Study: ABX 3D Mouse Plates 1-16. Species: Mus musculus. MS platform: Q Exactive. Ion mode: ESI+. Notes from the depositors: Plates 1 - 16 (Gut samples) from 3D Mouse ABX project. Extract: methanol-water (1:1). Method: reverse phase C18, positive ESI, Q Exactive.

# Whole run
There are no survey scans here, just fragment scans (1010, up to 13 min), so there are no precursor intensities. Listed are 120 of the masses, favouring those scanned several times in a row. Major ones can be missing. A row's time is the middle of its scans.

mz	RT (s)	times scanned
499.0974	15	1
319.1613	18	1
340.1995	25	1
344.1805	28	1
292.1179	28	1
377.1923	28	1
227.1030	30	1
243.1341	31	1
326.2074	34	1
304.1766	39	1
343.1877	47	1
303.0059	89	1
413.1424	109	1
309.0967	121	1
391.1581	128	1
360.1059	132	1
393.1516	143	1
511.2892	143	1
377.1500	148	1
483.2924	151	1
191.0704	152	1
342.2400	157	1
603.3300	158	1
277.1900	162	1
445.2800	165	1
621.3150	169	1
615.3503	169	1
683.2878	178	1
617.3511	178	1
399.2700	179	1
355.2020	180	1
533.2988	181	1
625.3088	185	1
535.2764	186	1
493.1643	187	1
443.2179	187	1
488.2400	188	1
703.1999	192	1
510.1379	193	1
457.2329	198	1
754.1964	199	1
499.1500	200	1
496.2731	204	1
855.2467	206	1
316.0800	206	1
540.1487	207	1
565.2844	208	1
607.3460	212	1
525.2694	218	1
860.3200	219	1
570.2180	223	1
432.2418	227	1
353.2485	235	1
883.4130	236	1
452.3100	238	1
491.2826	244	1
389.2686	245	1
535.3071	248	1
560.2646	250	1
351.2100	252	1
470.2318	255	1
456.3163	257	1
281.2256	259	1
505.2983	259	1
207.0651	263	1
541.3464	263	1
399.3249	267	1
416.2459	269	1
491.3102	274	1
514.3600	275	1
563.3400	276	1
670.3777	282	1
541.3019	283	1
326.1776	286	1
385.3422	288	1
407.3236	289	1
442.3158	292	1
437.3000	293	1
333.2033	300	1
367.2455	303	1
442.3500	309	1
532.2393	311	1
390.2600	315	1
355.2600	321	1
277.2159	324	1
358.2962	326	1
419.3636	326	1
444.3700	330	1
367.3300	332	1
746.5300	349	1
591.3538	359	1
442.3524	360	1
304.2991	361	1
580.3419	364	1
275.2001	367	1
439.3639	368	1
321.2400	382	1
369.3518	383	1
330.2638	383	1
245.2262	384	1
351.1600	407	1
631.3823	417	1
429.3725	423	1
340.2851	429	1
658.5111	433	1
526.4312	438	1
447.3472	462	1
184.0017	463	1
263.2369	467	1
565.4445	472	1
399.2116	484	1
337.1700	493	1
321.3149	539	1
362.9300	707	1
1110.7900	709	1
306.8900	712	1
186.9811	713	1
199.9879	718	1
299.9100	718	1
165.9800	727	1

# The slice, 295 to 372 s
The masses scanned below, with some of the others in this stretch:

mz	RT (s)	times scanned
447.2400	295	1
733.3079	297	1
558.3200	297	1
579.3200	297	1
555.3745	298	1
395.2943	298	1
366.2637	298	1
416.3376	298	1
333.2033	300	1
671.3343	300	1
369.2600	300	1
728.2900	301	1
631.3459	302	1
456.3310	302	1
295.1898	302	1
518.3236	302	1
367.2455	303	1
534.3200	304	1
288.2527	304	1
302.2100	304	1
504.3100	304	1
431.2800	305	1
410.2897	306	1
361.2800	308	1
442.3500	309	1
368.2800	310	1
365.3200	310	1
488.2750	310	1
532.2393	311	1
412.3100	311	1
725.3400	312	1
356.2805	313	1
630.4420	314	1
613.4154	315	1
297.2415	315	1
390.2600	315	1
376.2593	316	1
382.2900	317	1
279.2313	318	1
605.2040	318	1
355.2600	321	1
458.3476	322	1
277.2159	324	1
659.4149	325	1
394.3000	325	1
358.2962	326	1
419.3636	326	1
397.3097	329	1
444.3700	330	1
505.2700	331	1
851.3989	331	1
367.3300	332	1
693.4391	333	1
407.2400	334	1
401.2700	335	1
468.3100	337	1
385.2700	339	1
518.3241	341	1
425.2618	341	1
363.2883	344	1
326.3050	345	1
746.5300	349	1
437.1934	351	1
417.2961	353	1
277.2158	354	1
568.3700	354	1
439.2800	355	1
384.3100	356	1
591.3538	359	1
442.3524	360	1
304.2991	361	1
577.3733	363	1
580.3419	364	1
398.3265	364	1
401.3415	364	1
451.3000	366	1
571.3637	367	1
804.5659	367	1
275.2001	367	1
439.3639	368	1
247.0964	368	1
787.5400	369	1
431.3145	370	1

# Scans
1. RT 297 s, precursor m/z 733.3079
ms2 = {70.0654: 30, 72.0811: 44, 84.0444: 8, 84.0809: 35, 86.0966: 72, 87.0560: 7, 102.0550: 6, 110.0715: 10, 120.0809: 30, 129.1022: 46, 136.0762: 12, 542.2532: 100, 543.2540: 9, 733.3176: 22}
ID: Low-mass fragments fit 136.0762 C8H10NO+, 120.0809 C8H10N+, 110.0715 C5H8N3+, 102.0550 C4H8NO2+, 87.0560 C3H7N2O+, 86.0966 C5H12N+, 84.0809 C5H10N+, 84.0444 C4H6NO+, 72.0811 C4H10N+, 70.0654 C4H8N+. Commonly read as 120.0809 (phenylalanine immonium), 86.0966 (leucine or isoleucine immonium), 84.0809 (lysine or pipecolate immonium), though other structures fit.

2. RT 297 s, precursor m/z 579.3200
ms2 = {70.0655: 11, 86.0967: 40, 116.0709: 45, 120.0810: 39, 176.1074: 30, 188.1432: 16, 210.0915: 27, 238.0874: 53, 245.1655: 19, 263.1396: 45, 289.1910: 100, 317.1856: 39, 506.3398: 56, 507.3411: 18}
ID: Likely formula C32H42N4O6 ([M+H]+, ion C32H43N4O6+).
Peak formulas, by exact mass:
- 317.1856 = C18H25N2O3+
- 289.1910 = C17H25N2O2+
- 263.1396 = C14H19N2O3+
- 245.1655 = C15H21N2O+
- 238.0874 = C15H12NO2+
- 210.0915 = C14H12NO+
- 188.1432 = C13H18N+
- 176.1074 = C11H14NO+
- 120.0810 = C8H10N+
- 116.0709 = C5H10NO2+
- 86.0967 = C5H12N+
- 70.0655 = C4H8N+

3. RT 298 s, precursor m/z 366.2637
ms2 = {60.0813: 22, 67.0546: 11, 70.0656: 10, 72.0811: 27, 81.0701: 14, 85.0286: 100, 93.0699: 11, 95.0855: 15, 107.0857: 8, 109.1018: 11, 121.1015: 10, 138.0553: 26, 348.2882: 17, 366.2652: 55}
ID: Tentatively the lipid CAR 14:3 (C21H35NO4, [M+H]+).
Peak formulas, by exact mass:
- 366.2652 = C21H36NO4+ (precursor)
- 138.0553 = C7H8NO2+
- 121.1015 = C9H13+
- 109.1018 = C8H13+
- 107.0857 = C8H11+
- 95.0855 = C7H11+
- 93.0699 = C7H9+
- 85.0286 = C4H5O2+
- 81.0701 = C6H9+
- 72.0811 = C4H10N+
- 70.0656 = C4H8N+
- 67.0546 = C5H7+
- 60.0813 = C3H10N+

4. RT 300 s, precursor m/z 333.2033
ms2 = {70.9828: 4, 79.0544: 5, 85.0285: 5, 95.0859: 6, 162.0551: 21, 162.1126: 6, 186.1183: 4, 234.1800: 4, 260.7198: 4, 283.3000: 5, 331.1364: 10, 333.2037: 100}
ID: Low-mass fragments fit 162.1126 C7H16NO3+, 95.0859 C7H11+, 85.0285 C4H5O2+, 79.0544 C6H7+.

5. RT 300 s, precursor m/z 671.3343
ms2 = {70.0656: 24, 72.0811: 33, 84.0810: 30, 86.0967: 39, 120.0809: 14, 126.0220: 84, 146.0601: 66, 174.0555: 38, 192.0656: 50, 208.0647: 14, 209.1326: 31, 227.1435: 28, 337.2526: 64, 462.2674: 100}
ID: Low-mass fragments fit 120.0809 C8H10N+, 86.0967 C5H12N+, 84.0810 C5H10N+, 72.0811 C4H10N+, 70.0656 C4H8N+. Commonly read as 86.0967 (leucine or isoleucine immonium), 84.0810 (lysine or pipecolate immonium), 70.0656 (proline immonium), though other structures fit.

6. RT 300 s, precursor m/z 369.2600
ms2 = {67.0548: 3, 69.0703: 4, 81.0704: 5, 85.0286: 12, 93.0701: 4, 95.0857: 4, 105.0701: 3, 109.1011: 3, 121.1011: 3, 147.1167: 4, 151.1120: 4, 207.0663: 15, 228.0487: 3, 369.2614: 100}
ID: Low-mass fragments fit 151.1120 C10H15O+, 147.1167 C11H15+, 121.1011 C9H13+, 109.1011 C8H13+, 105.0701 C8H9+, 95.0857 C7H11+, 93.0701 C7H9+, 85.0286 C4H5O2+, 81.0704 C6H9+, 69.0703 C5H9+, 67.0548 C5H7+.

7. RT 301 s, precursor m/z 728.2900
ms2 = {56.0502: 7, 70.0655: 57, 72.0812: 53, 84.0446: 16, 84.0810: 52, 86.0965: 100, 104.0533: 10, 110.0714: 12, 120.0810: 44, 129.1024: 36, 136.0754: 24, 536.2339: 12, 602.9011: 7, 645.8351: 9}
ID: Low-mass fragments fit 129.1024 C6H13N2O+, 120.0810 C8H10N+, 110.0714 C5H8N3+, 86.0965 C5H12N+, 84.0810 C5H10N+, 84.0446 C4H6NO+, 72.0812 C4H10N+, 70.0655 C4H8N+, 56.0502 C3H6N+. Commonly read as 120.0810 (phenylalanine immonium), 86.0965 (leucine or isoleucine immonium), 84.0810 (lysine or pipecolate immonium), though other structures fit.

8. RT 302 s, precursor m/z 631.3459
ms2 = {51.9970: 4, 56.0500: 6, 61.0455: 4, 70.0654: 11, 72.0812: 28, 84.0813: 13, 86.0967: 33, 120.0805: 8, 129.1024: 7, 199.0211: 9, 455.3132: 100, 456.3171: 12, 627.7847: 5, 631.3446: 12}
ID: Neutral losses: C6H8O6 to 455.3132. Low-mass fragments fit 129.1024 C6H13N2O+, 120.0805 C8H10N+, 86.0967 C5H12N+, 84.0813 C5H10N+, 72.0812 C4H10N+, 70.0654 C4H8N+, 56.0500 C3H6N+. Commonly read as 86.0967 (leucine or isoleucine immonium), though other structures fit.

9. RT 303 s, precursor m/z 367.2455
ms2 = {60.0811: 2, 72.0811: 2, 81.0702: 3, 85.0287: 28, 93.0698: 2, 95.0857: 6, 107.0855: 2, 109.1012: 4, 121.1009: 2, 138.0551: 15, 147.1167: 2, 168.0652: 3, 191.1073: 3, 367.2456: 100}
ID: Low-mass fragments fit 147.1167 C11H15+, 138.0551 C7H8NO2+, 121.1009 C9H13+, 109.1012 C8H13+, 107.0855 C8H11+, 95.0857 C7H11+, 93.0698 C7H9+, 85.0287 C4H5O2+, 81.0702 C6H9+, 72.0811 C4H10N+, 60.0811 C3H10N+. Commonly read as 85.0287 (the acylcarnitine marker), though other structures fit.

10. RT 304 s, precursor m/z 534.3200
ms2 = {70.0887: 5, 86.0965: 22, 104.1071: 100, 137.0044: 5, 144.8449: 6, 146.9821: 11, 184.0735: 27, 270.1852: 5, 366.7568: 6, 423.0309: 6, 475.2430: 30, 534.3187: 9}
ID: Tentatively the lipid LPC 16:0;O (C24H50NO8P, [M+Na]+).
Peak formulas, by exact mass:
- 534.3187 = C24H50NNaO8P+ (precursor)
- 475.2430 = C21H41NaO8P+ (C3H9N lost)
- 270.1852 = C18H24NO+
- 146.9821 = C2H5NaO4P+
- 104.1071 = C5H14NO+
- 86.0965 = C5H12N+

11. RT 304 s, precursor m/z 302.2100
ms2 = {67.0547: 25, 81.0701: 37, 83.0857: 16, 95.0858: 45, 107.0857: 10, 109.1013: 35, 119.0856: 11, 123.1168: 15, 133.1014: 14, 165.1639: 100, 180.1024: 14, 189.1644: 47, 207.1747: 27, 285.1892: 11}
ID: Low-mass fragments fit 165.1639 C12H21+, 133.1014 C10H13+, 123.1168 C9H15+, 119.0856 C9H11+, 109.1013 C8H13+, 107.0857 C8H11+, 95.0858 C7H11+, 83.0857 C6H11+, 81.0701 C6H9+, 67.0547 C5H7+.

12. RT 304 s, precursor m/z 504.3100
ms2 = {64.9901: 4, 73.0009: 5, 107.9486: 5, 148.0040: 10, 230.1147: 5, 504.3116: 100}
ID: Likely formula C27H47NO4S ([M+Na]+, ion C27H47NNaO4S+). Another ion of the same compound would help confirm this.
Peak formulas, by exact mass:
- 504.3116 = C27H47NNaO4S+ (precursor)
- 230.1147 = C12H17NNaO2+

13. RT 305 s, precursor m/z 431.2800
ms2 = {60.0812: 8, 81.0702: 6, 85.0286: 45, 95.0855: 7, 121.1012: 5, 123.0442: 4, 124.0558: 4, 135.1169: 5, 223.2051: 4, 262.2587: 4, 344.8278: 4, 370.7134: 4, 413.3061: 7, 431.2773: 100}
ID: Low-mass fragments fit 135.1169 C10H15+, 123.0442 C7H7O2+, 121.1012 C9H13+, 95.0855 C7H11+, 85.0286 C4H5O2+, 81.0702 C6H9+, 60.0812 C3H10N+. Commonly read as 85.0286 (the acylcarnitine marker), though other structures fit.

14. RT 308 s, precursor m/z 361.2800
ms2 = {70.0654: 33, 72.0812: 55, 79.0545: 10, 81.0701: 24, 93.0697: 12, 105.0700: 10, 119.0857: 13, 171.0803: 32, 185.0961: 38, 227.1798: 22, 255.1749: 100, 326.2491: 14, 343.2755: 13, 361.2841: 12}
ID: Low-mass fragments fit 119.0857 C9H11+, 105.0700 C8H9+, 93.0697 C7H9+, 81.0701 C6H9+, 79.0545 C6H7+, 72.0812 C4H10N+, 70.0654 C4H8N+. Commonly read as 70.0654 (proline immonium), though other structures fit.

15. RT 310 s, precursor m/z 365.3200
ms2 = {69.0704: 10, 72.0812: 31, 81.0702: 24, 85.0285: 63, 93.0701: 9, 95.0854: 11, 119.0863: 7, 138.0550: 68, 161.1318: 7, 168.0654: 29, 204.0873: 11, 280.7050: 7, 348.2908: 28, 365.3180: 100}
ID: Low-mass fragments fit 138.0550 C7H8NO2+, 119.0863 C9H11+, 95.0854 C7H11+, 93.0701 C7H9+, 85.0285 C4H5O2+, 81.0702 C6H9+, 72.0812 C4H10N+, 69.0704 C5H9+.

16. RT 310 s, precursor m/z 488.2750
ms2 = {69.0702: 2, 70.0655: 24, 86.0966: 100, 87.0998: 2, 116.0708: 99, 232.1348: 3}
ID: Best ion formula, uncertain: C26H38N3O6+.
Peak formulas, by exact mass:
- 116.0708 = C5H10NO2+
- 86.0966 = C5H12N+
- 70.0655 = C4H8N+

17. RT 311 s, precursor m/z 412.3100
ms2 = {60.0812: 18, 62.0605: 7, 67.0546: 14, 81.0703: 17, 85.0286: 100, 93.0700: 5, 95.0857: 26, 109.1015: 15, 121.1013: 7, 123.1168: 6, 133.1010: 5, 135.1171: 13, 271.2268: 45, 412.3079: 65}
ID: Low-mass fragments fit 135.1171 C10H15+, 123.1168 C9H15+, 121.1013 C9H13+, 109.1015 C8H13+, 95.0857 C7H11+, 93.0700 C7H9+, 85.0286 C4H5O2+, 81.0703 C6H9+, 67.0546 C5H7+, 62.0605 C2H8NO+, 60.0812 C3H10N+. Commonly read as 85.0286 (the acylcarnitine marker), though other structures fit.

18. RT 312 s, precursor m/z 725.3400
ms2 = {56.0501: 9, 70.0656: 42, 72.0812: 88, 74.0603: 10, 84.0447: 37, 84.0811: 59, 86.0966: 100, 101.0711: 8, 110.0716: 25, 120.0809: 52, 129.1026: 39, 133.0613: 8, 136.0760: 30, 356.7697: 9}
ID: Low-mass fragments fit 136.0760 C8H10NO+, 129.1026 C6H13N2O+, 120.0809 C8H10N+, 110.0716 C5H8N3+, 101.0711 C4H9N2O+, 86.0966 C5H12N+, 84.0811 C5H10N+, 84.0447 C4H6NO+, 74.0603 C3H8NO+, 72.0812 C4H10N+, 70.0656 C4H8N+, 56.0501 C3H6N+. Commonly read as 136.0760 (tyrosine immonium), 120.0809 (phenylalanine immonium), 110.0716 (histidine immonium), though other structures fit.

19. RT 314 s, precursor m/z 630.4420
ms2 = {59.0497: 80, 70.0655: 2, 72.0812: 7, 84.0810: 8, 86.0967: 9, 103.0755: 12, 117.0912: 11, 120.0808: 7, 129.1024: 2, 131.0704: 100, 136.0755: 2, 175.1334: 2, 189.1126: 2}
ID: Best ion formula, uncertain: C30H64NO12+.
Ranked candidates for C30H60O12 [M+NH4]+:
- CC(O)COC(C)COC(C)COC(C)COC(C)COC(C)COC(C)COC(C)COC(C)COC(C)C(=O)O (in silico) (0.07)
- CC(O)COC(C)COC(C)COC(C)COC(C)COC(C)COC(C)COC(C)COC(C)COCCC(=O)O (0.04)
- other (0.89)
Peak formulas, by exact mass:
- 131.0704 = C6H11O3+
- 117.0912 = C6H13O2+
- 103.0755 = C5H11O2+
- 59.0497 = C3H7O+

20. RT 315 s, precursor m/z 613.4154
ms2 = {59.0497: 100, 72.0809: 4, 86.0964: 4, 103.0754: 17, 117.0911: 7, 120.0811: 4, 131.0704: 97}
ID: Best ion formula, uncertain: C30H61O12+. Another ion of the same compound would help confirm this.
Peak formulas, by exact mass:
- 131.0704 = C6H11O3+
- 117.0911 = C6H13O2+
- 103.0754 = C5H11O2+
- 59.0497 = C3H7O+

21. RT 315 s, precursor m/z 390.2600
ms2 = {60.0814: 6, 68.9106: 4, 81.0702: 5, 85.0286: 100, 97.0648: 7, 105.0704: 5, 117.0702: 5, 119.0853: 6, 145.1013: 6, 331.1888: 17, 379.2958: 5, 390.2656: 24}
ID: Best ion formula, uncertain: C21H37NNaO4+. Another ion of the same compound would help confirm this.
Peak formulas, by exact mass:
- 390.2656 = C21H37NNaO4+ (precursor)
- 331.1888 = C18H28NaO4+ (C3H9N lost)
- 145.1013 = C11H13+
- 119.0853 = C9H11+
- 117.0702 = C9H9+
- 105.0704 = C8H9+
- 97.0648 = C6H9O+
- 85.0286 = C4H5O2+
- 81.0702 = C6H9+
- 60.0814 = C3H10N+

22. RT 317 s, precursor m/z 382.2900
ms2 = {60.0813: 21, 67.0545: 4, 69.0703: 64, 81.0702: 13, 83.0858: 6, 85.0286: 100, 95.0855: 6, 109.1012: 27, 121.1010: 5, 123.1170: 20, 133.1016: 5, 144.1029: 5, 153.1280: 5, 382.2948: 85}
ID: Low-mass fragments fit 153.1280 C10H17O+, 123.1170 C9H15+, 121.1010 C9H13+, 109.1012 C8H13+, 95.0855 C7H11+, 85.0286 C4H5O2+, 83.0858 C6H11+, 81.0702 C6H9+, 69.0703 C5H9+, 60.0813 C3H10N+. Commonly read as 85.0286 (the acylcarnitine marker), though other structures fit.

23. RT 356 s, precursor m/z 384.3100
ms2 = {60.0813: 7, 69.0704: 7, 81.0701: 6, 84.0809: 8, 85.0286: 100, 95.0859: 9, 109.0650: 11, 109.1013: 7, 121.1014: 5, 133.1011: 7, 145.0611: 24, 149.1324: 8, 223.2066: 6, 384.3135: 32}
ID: Best ion formula, uncertain: C22H42NO4+.
Peak formulas, by exact mass:
- 384.3135 = C22H42NO4+ (precursor)
- 223.2066 = C15H27O+ (C7H15NO3 lost)
- 149.1324 = C11H17+
- 133.1011 = C10H13+
- 121.1014 = C9H13+
- 109.1013 = C8H13+
- 109.0650 = C7H9O+
- 95.0859 = C7H11+
- 85.0286 = C4H5O2+
- 84.0809 = C5H10N+
- 81.0701 = C6H9+
- 69.0704 = C5H9+
- 60.0813 = C3H10N+

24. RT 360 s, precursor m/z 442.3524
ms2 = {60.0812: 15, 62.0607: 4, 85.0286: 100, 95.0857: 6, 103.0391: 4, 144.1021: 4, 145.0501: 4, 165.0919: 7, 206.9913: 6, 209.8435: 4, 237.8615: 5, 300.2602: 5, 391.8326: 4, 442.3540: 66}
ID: CAR 18:1;O, C25H47NO5, [M+H]+; acylcarnitine by its class-specific fragments. The places of the oxygens and of any double bond are not determined.
Peak formulas, by exact mass:
- 442.3540 = C25H48NO5+ (precursor)
- 165.0919 = C10H13O2+
- 145.0501 = C6H9O4+
- 144.1021 = C7H14NO2+
- 103.0391 = C4H7O3+
- 95.0857 = C7H11+
- 85.0286 = C4H5O2+
- 60.0812 = C3H10N+

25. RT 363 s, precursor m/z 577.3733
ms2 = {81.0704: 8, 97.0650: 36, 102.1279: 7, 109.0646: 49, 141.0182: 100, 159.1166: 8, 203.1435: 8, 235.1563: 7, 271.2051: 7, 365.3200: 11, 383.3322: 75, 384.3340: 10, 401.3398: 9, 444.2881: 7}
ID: Likely formula C33H52O8 ([M+H]+, ion C33H53O8+).
Ranked candidates for C33H52O8 [M+H]+:
- CC(C)CCCC(C)C1C(OC2OC(C(=O)O)C(O)C(O)C2O)CC2C3CCC4=CC(=O)CCC4(C)C3CCC21C (in silico) (0.05)
- CC(CCCC(C)C1CCC2C3CCC4=CC(=O)CCC4(C)C3CCC12C)COC1OC(C(=O)O)C(O)C(O)C1O (in silico) (0.03)
- CC(C)CCC(OC1OC(C(=O)O)C(O)C(O)C1O)C(C)C1CCC2C3CCC4=CC(=O)CCC4(C)C3CCC12C (in silico) (0.03)
- other (0.89)
Peak formulas, by exact mass:
- 383.3322 = C27H43O+ (C6H10O7 lost)
- 365.3200 = C27H41+
- 271.2051 = C19H27O+
- 203.1435 = C14H19O+
- 159.1166 = C12H15+
- 141.0182 = C6H5O4+
- 109.0646 = C7H9O+
- 97.0650 = C6H9O+
- 81.0704 = C6H9+

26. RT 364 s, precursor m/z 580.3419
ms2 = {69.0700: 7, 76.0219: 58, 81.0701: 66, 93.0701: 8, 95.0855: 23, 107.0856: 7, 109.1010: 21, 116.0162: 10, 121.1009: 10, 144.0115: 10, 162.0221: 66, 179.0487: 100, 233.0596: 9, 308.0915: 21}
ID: Likely formula C30H49N3O6S ([M+H]+, ion C30H50N3O6S+). Likely class: Carboxylic acids and derivatives.
Ranked candidates for C30H49N3O6S [M+H]+:
- CC(C)=CCCC(C)=CCCC(C)=CCCC(C)=CCSCC(NC(=O)CCC(N)C(=O)O)C(=O)NCC(=O)O (0.47)
- CC(C)=CCCC(C)=CCCC(C)=CCCC(C)=CCNC(CCC(=O)NC(CS)C(=O)NCC(=O)O)C(=O)O (0.14)
- other (0.39)
Peak formulas, by exact mass:
- 162.0221 = C5H8NO3S+
- 144.0115 = C5H6NO2S+
- 121.1009 = C9H13+
- 116.0162 = C4H6NOS+
- 109.1010 = C8H13+
- 107.0856 = C8H11+
- 95.0855 = C7H11+
- 93.0701 = C7H9+
- 81.0701 = C6H9+
- 76.0219 = C2H6NS+
- 69.0700 = C5H9+

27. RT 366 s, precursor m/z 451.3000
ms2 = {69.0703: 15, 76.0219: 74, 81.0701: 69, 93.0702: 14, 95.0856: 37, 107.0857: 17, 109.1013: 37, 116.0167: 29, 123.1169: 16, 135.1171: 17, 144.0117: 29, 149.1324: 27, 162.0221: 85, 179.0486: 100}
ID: Likely formula C25H42N2O3S ([M+H]+, ion C25H43N2O3S+). Likely class: Carboxylic acids and derivatives.
Ranked candidates for C25H42N2O3S [M+H]+:
- S-[(2E,6E,10E)-geranylgeranyl]-cysteinylglycine, CC(C)=CCCC(C)=CCCC(C)=CCCC(C)=CCSCC(N)C(=O)NCC(=O)O (0.47)
- other (0.53)
Peak formulas, by exact mass:
- 162.0221 = C5H8NO3S+
- 149.1324 = C11H17+
- 144.0117 = C5H6NO2S+
- 135.1171 = C10H15+
- 123.1169 = C9H15+
- 116.0167 = C4H6NOS+
- 109.1013 = C8H13+
- 107.0857 = C8H11+
- 95.0856 = C7H11+
- 93.0702 = C7H9+
- 81.0701 = C6H9+
- 76.0219 = C2H6NS+
- 69.0703 = C5H9+

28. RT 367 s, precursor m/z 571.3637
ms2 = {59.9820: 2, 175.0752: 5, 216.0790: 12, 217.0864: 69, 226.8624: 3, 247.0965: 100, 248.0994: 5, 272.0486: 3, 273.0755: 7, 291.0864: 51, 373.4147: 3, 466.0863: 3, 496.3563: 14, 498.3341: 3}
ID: Tentative formulas, best first: C34H51O7+, score 0.81. If right, neutral C34H50O7, [M+H]+. Assuming C34H51O7+: assigned product ions: 291.0864 C15H15O6+, 273.0755 C15H13O5+, 247.0965 C14H15O4+, 217.0864 C13H13O3+, 175.0752 C11H11O2+.

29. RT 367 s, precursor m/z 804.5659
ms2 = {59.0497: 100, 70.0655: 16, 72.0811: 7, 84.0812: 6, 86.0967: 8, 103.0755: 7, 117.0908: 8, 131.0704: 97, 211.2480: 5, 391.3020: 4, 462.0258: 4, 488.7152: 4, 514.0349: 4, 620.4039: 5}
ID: Best ion formula, uncertain: C39H82NO15+.
Ranked candidates for C39H78O15 [M+NH4]+:
- CC(O)COC(C)COC(C)COC(C)COC(C)COC(C)COC(C)COC(C)COC(C)COC(C)COC(C)COC(C)COC(C)C(=O)O (in silico) (0.11)
- CC(O)COC(C)COC(C)COC(C)COC(C)COC(C)COC(C)COC(C)COC(C)COC(C)COC(C)COC(C)COCCC(=O)O (0.06)
- other (0.83)
Peak formulas, by exact mass:
- 131.0704 = C6H11O3+
- 117.0908 = C6H13O2+
- 103.0755 = C5H11O2+
- 59.0497 = C3H7O+

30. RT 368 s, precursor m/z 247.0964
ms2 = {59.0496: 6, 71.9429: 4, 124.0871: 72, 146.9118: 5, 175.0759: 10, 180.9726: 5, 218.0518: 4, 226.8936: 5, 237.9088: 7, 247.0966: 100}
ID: Low-mass fragments fit 124.0871 C6H10N3+, 59.0496 C3H7O+.

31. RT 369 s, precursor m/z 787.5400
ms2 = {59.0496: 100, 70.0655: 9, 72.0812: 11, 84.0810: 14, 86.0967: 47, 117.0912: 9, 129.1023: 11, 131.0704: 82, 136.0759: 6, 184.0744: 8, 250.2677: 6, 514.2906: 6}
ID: Low-mass fragments fit 136.0759 C8H10NO+, 131.0704 C6H11O3+, 129.1023 C6H13N2O+, 117.0912 C6H13O2+, 86.0967 C5H12N+, 84.0810 C5H10N+, 72.0812 C4H10N+, 70.0655 C4H8N+, 59.0496 C3H7O+.

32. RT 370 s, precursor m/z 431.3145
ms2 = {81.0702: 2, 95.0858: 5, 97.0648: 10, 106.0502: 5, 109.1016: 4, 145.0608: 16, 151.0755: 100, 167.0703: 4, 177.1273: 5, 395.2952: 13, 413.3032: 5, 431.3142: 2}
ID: Likely CC(CCCC(C)C1CCC2C3C(O)CC4=CC(=O)CCC4(C)C3CCC12C)C(=O)O (C27H42O4, [M+H]+). This scan alone may not settle the call.
Ranked candidates for C27H42O4 [M+H]+:
- CC(CCCC(C)C1CCC2C3C(O)CC4=CC(=O)CCC4(C)C3CCC12C)C(=O)O (0.76)
- other (0.24)
Peak formulas, by exact mass:
- 431.3142 = C27H43O4+ (precursor)
- 395.2952 = C27H39O2+ (2 H2O lost)
- 177.1273 = C12H17O+
- 167.0703 = C9H11O3+
- 151.0755 = C9H11O2+
- 109.1016 = C8H13+
- 97.0648 = C6H9O+
- 95.0858 = C7H11+

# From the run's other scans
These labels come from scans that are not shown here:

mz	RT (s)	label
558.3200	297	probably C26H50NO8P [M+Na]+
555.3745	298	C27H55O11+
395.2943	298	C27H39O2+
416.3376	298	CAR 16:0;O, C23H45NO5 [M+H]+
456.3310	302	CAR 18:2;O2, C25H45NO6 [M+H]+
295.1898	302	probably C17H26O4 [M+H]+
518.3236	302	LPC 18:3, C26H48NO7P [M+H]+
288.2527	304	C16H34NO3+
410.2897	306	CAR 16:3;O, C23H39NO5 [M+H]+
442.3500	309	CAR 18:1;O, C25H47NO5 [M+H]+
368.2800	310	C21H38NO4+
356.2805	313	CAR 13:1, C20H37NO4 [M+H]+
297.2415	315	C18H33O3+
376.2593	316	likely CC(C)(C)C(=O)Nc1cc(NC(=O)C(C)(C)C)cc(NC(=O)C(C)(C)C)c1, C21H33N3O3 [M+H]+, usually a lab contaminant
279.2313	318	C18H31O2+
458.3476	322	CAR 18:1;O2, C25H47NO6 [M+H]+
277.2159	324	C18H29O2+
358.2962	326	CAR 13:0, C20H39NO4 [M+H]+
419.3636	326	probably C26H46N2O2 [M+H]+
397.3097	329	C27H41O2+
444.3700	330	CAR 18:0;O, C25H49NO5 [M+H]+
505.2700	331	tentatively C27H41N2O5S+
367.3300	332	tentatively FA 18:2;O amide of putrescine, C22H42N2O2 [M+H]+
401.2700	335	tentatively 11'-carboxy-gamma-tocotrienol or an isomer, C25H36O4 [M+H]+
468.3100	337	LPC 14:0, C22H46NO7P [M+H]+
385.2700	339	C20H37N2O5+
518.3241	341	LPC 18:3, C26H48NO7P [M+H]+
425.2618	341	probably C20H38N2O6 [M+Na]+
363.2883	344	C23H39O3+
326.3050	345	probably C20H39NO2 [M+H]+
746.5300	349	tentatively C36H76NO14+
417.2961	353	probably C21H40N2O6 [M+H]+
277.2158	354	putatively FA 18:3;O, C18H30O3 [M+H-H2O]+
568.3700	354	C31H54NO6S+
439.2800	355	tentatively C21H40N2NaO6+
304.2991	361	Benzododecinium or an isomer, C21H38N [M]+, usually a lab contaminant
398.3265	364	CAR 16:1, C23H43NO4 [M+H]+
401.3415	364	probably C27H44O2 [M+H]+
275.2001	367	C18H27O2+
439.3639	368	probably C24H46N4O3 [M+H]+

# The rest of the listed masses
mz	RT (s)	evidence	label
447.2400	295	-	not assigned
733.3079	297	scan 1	not assigned
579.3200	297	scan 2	probably C32H42N4O6 [M+H]+
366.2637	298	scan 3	tentatively CAR 14:3, C21H35NO4 [M+H]+
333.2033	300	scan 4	not assigned
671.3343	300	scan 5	not assigned
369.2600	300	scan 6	not assigned
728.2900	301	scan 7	not assigned
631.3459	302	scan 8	not assigned
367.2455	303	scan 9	not assigned
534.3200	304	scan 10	tentatively LPC 16:0;O, C24H50NO8P [M+Na]+
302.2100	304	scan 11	not assigned
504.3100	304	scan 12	probably C27H47NO4S [M+Na]+
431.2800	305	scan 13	not assigned
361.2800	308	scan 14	not assigned
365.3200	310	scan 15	not assigned
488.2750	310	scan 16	tentatively C26H38N3O6+
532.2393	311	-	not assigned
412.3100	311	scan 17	not assigned
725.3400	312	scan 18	not assigned
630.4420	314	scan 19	tentatively C30H64NO12+
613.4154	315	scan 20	tentatively C30H61O12+
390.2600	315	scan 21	tentatively C21H37NNaO4+
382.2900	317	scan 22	not assigned
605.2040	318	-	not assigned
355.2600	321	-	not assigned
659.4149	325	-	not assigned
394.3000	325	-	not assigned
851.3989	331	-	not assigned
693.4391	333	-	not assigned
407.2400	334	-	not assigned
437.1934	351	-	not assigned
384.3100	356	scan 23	tentatively C22H42NO4+
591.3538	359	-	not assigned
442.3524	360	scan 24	CAR 18:1;O, C25H47NO5 [M+H]+
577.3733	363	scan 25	probably C33H52O8 [M+H]+
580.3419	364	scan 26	probably C30H49N3O6S [M+H]+
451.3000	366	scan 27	probably C25H42N2O3S [M+H]+
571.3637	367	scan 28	not assigned
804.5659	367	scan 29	tentatively C39H82NO15+
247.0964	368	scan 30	not assigned
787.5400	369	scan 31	not assigned
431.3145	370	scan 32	likely CC(CCCC(C)C1CCC2C3C(O)CC4=CC(=O)CCC4(C)C3CCC12C)C(=O)O, C27H42O4 [M+H]+